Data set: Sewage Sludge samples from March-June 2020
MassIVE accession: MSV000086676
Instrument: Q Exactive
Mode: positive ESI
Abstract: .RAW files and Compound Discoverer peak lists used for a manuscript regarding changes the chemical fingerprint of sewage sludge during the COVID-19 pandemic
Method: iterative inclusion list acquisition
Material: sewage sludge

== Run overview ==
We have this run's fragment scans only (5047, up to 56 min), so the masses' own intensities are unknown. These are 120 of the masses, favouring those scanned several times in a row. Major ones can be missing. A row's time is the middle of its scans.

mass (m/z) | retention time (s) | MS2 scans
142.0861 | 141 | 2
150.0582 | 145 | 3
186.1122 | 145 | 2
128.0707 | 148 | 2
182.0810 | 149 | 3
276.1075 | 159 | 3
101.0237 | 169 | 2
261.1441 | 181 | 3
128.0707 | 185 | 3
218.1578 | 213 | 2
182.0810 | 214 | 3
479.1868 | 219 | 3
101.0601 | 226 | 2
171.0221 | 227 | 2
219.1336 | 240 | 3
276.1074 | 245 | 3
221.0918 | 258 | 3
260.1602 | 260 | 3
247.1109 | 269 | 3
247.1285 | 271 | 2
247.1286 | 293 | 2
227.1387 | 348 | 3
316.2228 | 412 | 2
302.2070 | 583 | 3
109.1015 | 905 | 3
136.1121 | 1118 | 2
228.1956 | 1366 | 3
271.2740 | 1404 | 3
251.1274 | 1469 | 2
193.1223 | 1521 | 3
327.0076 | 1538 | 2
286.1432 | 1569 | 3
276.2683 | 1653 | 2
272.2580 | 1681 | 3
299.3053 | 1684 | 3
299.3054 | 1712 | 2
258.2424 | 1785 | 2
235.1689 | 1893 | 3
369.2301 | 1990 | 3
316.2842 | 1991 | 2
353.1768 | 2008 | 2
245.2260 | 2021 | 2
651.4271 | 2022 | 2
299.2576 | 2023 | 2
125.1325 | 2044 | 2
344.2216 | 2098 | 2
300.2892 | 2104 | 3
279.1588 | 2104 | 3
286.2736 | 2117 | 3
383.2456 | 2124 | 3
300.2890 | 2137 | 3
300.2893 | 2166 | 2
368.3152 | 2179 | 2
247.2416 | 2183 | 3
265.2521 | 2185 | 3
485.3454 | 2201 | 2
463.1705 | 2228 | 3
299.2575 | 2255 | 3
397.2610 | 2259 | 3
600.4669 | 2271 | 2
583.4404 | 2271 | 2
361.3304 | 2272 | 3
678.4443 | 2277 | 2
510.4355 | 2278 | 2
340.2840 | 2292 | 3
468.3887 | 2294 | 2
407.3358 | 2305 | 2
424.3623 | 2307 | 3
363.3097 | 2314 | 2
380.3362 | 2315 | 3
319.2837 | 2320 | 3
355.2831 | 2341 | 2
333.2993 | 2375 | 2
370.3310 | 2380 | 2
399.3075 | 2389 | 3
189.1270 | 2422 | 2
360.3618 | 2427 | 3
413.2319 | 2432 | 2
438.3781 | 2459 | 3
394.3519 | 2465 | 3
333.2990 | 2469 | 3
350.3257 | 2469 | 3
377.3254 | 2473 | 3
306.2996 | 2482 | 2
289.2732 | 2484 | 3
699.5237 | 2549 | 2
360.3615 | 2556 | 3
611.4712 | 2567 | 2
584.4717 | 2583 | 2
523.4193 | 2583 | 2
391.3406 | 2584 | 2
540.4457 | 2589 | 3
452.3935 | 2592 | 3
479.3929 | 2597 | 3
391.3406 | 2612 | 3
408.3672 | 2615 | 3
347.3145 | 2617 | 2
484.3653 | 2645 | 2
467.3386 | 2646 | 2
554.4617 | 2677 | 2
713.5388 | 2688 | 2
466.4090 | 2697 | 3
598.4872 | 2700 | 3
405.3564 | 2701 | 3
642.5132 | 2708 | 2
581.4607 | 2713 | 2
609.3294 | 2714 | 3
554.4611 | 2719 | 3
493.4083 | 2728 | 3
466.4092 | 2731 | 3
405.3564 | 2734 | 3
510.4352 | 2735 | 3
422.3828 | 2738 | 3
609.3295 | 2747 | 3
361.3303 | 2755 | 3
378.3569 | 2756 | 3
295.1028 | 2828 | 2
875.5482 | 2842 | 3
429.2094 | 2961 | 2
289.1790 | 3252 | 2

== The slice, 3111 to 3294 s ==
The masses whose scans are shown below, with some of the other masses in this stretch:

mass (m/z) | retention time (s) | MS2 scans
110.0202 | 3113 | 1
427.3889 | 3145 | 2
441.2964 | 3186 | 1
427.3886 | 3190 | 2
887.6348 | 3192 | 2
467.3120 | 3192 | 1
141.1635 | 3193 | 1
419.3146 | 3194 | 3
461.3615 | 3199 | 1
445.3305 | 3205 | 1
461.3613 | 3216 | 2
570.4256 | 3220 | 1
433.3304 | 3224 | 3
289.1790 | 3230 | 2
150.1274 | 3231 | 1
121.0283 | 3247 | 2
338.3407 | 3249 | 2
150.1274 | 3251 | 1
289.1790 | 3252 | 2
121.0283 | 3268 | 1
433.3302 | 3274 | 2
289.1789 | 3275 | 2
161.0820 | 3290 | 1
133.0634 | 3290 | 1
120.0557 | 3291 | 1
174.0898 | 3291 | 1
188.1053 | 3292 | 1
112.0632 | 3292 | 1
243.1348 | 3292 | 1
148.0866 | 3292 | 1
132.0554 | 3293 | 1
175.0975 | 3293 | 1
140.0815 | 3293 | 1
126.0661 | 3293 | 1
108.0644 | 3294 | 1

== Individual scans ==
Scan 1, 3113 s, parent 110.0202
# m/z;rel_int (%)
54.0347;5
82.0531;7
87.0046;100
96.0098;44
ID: Likely inorganic or metal-containing ion. This scan alone may not settle the call.

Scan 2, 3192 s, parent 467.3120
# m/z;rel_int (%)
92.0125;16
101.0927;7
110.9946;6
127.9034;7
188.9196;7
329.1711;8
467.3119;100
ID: Ion formula C28H44NaO4+; adduct and structure open. This ion alone may not settle the call.

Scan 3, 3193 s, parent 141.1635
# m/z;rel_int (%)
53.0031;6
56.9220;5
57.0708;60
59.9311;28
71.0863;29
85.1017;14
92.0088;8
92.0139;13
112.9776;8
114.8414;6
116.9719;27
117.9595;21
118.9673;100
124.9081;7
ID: Ion formula C10H21+; adduct and structure open. This scan alone may not settle the call. Some main peaks are unassigned, so the spectrum may be mixed.

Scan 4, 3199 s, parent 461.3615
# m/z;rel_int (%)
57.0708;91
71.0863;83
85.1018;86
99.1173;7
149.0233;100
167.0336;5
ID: Tentatively CC(C)CCCCCCCCOC(=O)c1ccccc1C(=O)OCCCCCCCC(C)C or a related isomer (C29H48O4, [M+H]+). Likely class: Benzene and substituted derivatives.
Annotated peaks:
- m/z 57.0708 C4H9+
- m/z 71.0863 C5H11+
- m/z 85.1018 C6H13+
- m/z 99.1173 C7H15+
- m/z 149.0233 C8H5O3+
- m/z 167.0336 C8H7O4+
Ranked candidates for C29H48O4 [M+H]+:
- CC(C)CCCCCCCCOC(=O)c1ccccc1C(=O)OCCCCCCCC(C)C (0.16)
- 1-O-decyl 2-O-undecyl benzene-1,2-dicarboxylate, CCCCCCCCCCCOC(=O)c1ccccc1C(=O)OCCCCCCCCCC (0.08)
- CC(C)CCCCCCCCCCOC(=O)c1ccccc1C(=O)OCCCCCC(C)C (0.05)
- 1-O-decyl 2-O-(9-methyldecyl) benzene-1,2-dicarboxylate, CCCCCCCCCCOC(=O)c1ccccc1C(=O)OCCCCCCCCC(C)C (0.04)
- 2-O-(8-methylnonyl) 1-O-undecyl benzene-1,2-dicarboxylate, CCCCCCCCCCCOC(=O)c1ccccc1C(=O)OCCCCCCCC(C)C (0.03)
- none of these (0.64)

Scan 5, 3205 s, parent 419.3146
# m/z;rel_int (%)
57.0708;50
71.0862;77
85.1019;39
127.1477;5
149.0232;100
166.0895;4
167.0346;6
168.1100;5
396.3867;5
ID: Low-mass fragments fit 85.1019 C6H13+, 71.0862 C5H11+. No formula scored well. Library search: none.

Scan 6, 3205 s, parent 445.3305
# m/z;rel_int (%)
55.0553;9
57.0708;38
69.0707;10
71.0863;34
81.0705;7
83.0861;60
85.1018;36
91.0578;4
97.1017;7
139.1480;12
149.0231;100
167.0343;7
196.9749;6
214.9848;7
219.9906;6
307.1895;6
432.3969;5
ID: Ion C28H45O4+, likely [M+H]+ of C28H44O4; structure open.
Annotated peaks:
- m/z 55.0553 C4H7+
- m/z 57.0708 C4H9+
- m/z 69.0707 C5H9+
- m/z 71.0863 C5H11+
- m/z 81.0705 C6H9+
- m/z 83.0861 C6H11+
- m/z 85.1018 C6H13+
- m/z 97.1017 C7H13+
- m/z 139.1480 C10H19+
- m/z 149.0231 C8H5O3+
- m/z 167.0343 C8H7O4+

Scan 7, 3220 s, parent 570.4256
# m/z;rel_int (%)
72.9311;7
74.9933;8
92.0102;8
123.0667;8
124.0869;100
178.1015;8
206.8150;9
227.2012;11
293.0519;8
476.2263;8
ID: Low-mass fragments fit 124.0869 C6H10N3+, 123.0667 C5H7N4+. No formula scored well. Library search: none.

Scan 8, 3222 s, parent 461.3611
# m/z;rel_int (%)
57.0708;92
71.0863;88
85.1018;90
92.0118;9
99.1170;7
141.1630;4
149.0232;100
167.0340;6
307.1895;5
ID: Tentatively CC(C)CCCCCCCCOC(=O)c1ccccc1C(=O)OCCCCCCCC(C)C or a related isomer (C29H48O4, [M+H]+). Likely class: Benzene and substituted derivatives.
Annotated peaks:
- m/z 57.0708 C4H9+
- m/z 71.0863 C5H11+
- m/z 85.1018 C6H13+
- m/z 99.1170 C7H15+
- m/z 149.0232 C8H5O3+
- m/z 167.0340 C8H7O4+
Ranked candidates for C29H48O4 [M+H]+:
- CC(C)CCCCCCCCOC(=O)c1ccccc1C(=O)OCCCCCCCC(C)C (0.16)
- 1-O-decyl 2-O-undecyl benzene-1,2-dicarboxylate, CCCCCCCCCCCOC(=O)c1ccccc1C(=O)OCCCCCCCCCC (0.08)
- CC(C)CCCCCCCCCCOC(=O)c1ccccc1C(=O)OCCCCCC(C)C (0.05)
- 1-O-decyl 2-O-(9-methyldecyl) benzene-1,2-dicarboxylate, CCCCCCCCCCOC(=O)c1ccccc1C(=O)OCCCCCCCCC(C)C (0.04)
- 2-O-(8-methylnonyl) 1-O-undecyl benzene-1,2-dicarboxylate, CCCCCCCCCCCOC(=O)c1ccccc1C(=O)OCCCCCCCC(C)C (0.03)
- none of these (0.64)

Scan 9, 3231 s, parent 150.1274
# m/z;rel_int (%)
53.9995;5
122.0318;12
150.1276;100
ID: Best ion formula, uncertain: C10H16N+. This scan alone may not settle the call.

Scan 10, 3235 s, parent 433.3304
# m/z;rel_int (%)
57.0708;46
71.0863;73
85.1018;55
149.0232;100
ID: Ion C27H45O4+, likely [M+H]+ of C27H44O4; structure open. Likely class: Benzene and substituted derivatives.
Annotated peaks:
- m/z 57.0708 C4H9+
- m/z 71.0863 C5H11+
- m/z 85.1018 C6H13+
- m/z 149.0232 C8H5O3+
Ranked candidates for C27H44O4 [M+H]+:
- CC(C)CCCCCCCOC(=O)c1ccccc1C(=O)OCCCCCCC(C)C (0.14)
- 2-O-decyl 1-O-nonyl benzene-1,2-dicarboxylate, CCCCCCCCCCOC(=O)c1ccccc1C(=O)OCCCCCCCCC (0.09)
- none of these (0.77)

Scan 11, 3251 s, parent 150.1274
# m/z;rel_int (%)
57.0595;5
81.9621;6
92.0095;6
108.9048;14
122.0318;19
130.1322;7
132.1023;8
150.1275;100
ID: Best ion formula, uncertain: C10H16N+.

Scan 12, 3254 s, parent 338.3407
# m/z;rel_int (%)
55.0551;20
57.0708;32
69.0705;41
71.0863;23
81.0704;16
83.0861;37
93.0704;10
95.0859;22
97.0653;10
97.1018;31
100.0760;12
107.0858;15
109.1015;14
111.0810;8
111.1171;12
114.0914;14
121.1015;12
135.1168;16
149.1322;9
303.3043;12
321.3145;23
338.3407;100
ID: Tentatively the lipid FA 22:1 amide (C22H43NO, [M+H]+).
Annotated peaks:
- m/z 55.0551 C4H7+
- m/z 57.0708 C4H9+
- m/z 69.0705 C5H9+
- m/z 71.0863 C5H11+
- m/z 81.0704 C6H9+
- m/z 83.0861 C6H11+
- m/z 93.0704 C7H9+
- m/z 95.0859 C7H11+
- m/z 97.0653 C6H9O+
- m/z 97.1018 C7H13+
- m/z 100.0760 C5H10NO+
- m/z 107.0858 C8H11+
- m/z 109.1015 C8H13+
- m/z 111.0810 C7H11O+
- m/z 111.1171 C8H15+
- m/z 114.0914 C6H12NO+
- m/z 121.1015 C9H13+
- m/z 135.1168 C10H15+
- m/z 149.1322 C11H17+
- m/z 338.3407 C22H44NO+ (precursor)

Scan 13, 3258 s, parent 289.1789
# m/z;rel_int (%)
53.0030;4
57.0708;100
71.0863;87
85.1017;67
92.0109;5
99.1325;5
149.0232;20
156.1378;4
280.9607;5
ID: Best ion formula, uncertain: C18H25O3+. This ion alone may not settle the call.
Annotated peaks:
- m/z 53.0030 C3HO+
- m/z 57.0708 C4H9+
- m/z 71.0863 C5H11+
- m/z 85.1017 C6H13+
- m/z 149.0232 C8H5O3+ (C10H20 lost)

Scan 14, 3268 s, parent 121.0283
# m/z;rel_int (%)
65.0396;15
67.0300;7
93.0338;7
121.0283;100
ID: Ion formula C7H5O2+; adduct and structure open. This scan alone may not settle the call.
Annotated peaks:
- m/z 65.0396 C5H5+ (C2O2 lost)
- m/z 93.0338 C6H5O+ (CO lost)
- m/z 121.0283 C7H5O2+ (precursor)

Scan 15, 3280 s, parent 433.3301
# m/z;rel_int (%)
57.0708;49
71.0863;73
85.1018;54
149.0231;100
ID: Ion C27H45O4+, likely [M+H]+ of C27H44O4; structure open. Likely class: Benzene and substituted derivatives.
Annotated peaks:
- m/z 57.0708 C4H9+
- m/z 71.0863 C5H11+
- m/z 85.1018 C6H13+
- m/z 149.0231 C8H5O3+
Ranked candidates for C27H44O4 [M+H]+:
- CC(C)CCCCCCCOC(=O)c1ccccc1C(=O)OCCCCCCC(C)C (0.14)
- 2-O-decyl 1-O-nonyl benzene-1,2-dicarboxylate, CCCCCCCCCCOC(=O)c1ccccc1C(=O)OCCCCCCCCC (0.09)
- none of these (0.77)

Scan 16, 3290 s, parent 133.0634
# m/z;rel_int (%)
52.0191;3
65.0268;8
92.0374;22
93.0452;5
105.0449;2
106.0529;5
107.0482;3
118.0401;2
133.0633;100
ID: Precursor loses HCN to 106.0529. Low-mass fragments fit 118.0401 C6H4N3+, 105.0449 C6H5N2+, 93.0452 C5H5N2+. No formula scored well. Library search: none.

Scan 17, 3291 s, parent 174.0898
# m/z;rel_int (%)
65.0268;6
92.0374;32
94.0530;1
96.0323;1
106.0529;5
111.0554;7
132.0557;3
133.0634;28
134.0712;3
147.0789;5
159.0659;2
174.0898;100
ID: Precursor loses HCN to 147.0789. Low-mass fragments fit 159.0659 C7H11O4+, 134.0712 C7H8N3+, 132.0557 C7H6N3+. No formula scored well. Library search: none.

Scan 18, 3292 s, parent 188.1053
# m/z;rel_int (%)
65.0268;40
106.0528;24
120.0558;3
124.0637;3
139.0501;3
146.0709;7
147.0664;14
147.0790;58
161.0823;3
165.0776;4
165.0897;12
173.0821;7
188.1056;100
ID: Low-mass fragments fit 120.0558 C6H6N3+. No formula scored well. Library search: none.

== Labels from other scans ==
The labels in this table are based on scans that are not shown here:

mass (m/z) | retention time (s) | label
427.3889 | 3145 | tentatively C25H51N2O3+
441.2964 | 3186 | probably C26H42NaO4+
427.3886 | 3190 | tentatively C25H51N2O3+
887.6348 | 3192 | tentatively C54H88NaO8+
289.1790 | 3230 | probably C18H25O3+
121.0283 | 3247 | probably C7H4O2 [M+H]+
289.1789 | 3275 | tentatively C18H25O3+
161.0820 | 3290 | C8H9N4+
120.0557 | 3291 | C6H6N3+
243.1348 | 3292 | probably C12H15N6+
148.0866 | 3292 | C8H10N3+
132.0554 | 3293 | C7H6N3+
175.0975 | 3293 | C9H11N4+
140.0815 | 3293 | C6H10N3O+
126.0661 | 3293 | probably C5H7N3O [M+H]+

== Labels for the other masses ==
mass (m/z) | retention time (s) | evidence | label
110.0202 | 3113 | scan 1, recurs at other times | probably an inorganic or metal-containing ion (perhaps background, or a peak's tail)
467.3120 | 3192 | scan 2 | probably C28H44NaO4+
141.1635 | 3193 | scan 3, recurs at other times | probably C10H21+ (the spectrum may be mixed) (perhaps background, or a peak's tail)
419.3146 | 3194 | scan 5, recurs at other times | not assigned (perhaps background, or a peak's tail)
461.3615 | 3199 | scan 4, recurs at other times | tentatively CC(C)CCCCCCCCOC(=O)c1ccccc1C(=O)OCCCCCCCC(C)C or an isomer, C29H48O4 [M+H]+, usually a lab contaminant (perhaps background, or a peak's tail)
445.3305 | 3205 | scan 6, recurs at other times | probably C28H44O4 [M+H]+ (perhaps background, or a peak's tail)
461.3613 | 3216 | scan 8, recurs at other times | tentatively CC(C)CCCCCCCCOC(=O)c1ccccc1C(=O)OCCCCCCCC(C)C or an isomer, C29H48O4 [M+H]+, usually a lab contaminant (perhaps background, or a peak's tail)
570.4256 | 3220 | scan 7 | not assigned
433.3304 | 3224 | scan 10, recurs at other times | probably C27H44O4 [M+H]+ (perhaps background, or a peak's tail)
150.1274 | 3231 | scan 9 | tentatively C10H16N+
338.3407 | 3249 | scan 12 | tentatively FA 22:1 amide, C22H43NO [M+H]+, usually a lab contaminant
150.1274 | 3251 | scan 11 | tentatively C10H16N+
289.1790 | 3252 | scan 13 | tentatively C18H25O3+
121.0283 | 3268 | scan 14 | probably C7H5O2+
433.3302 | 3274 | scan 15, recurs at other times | probably C27H44O4 [M+H]+ (perhaps background, or a peak's tail)
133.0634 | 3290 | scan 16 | not assigned
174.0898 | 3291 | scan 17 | not assigned
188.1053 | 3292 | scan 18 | not assigned
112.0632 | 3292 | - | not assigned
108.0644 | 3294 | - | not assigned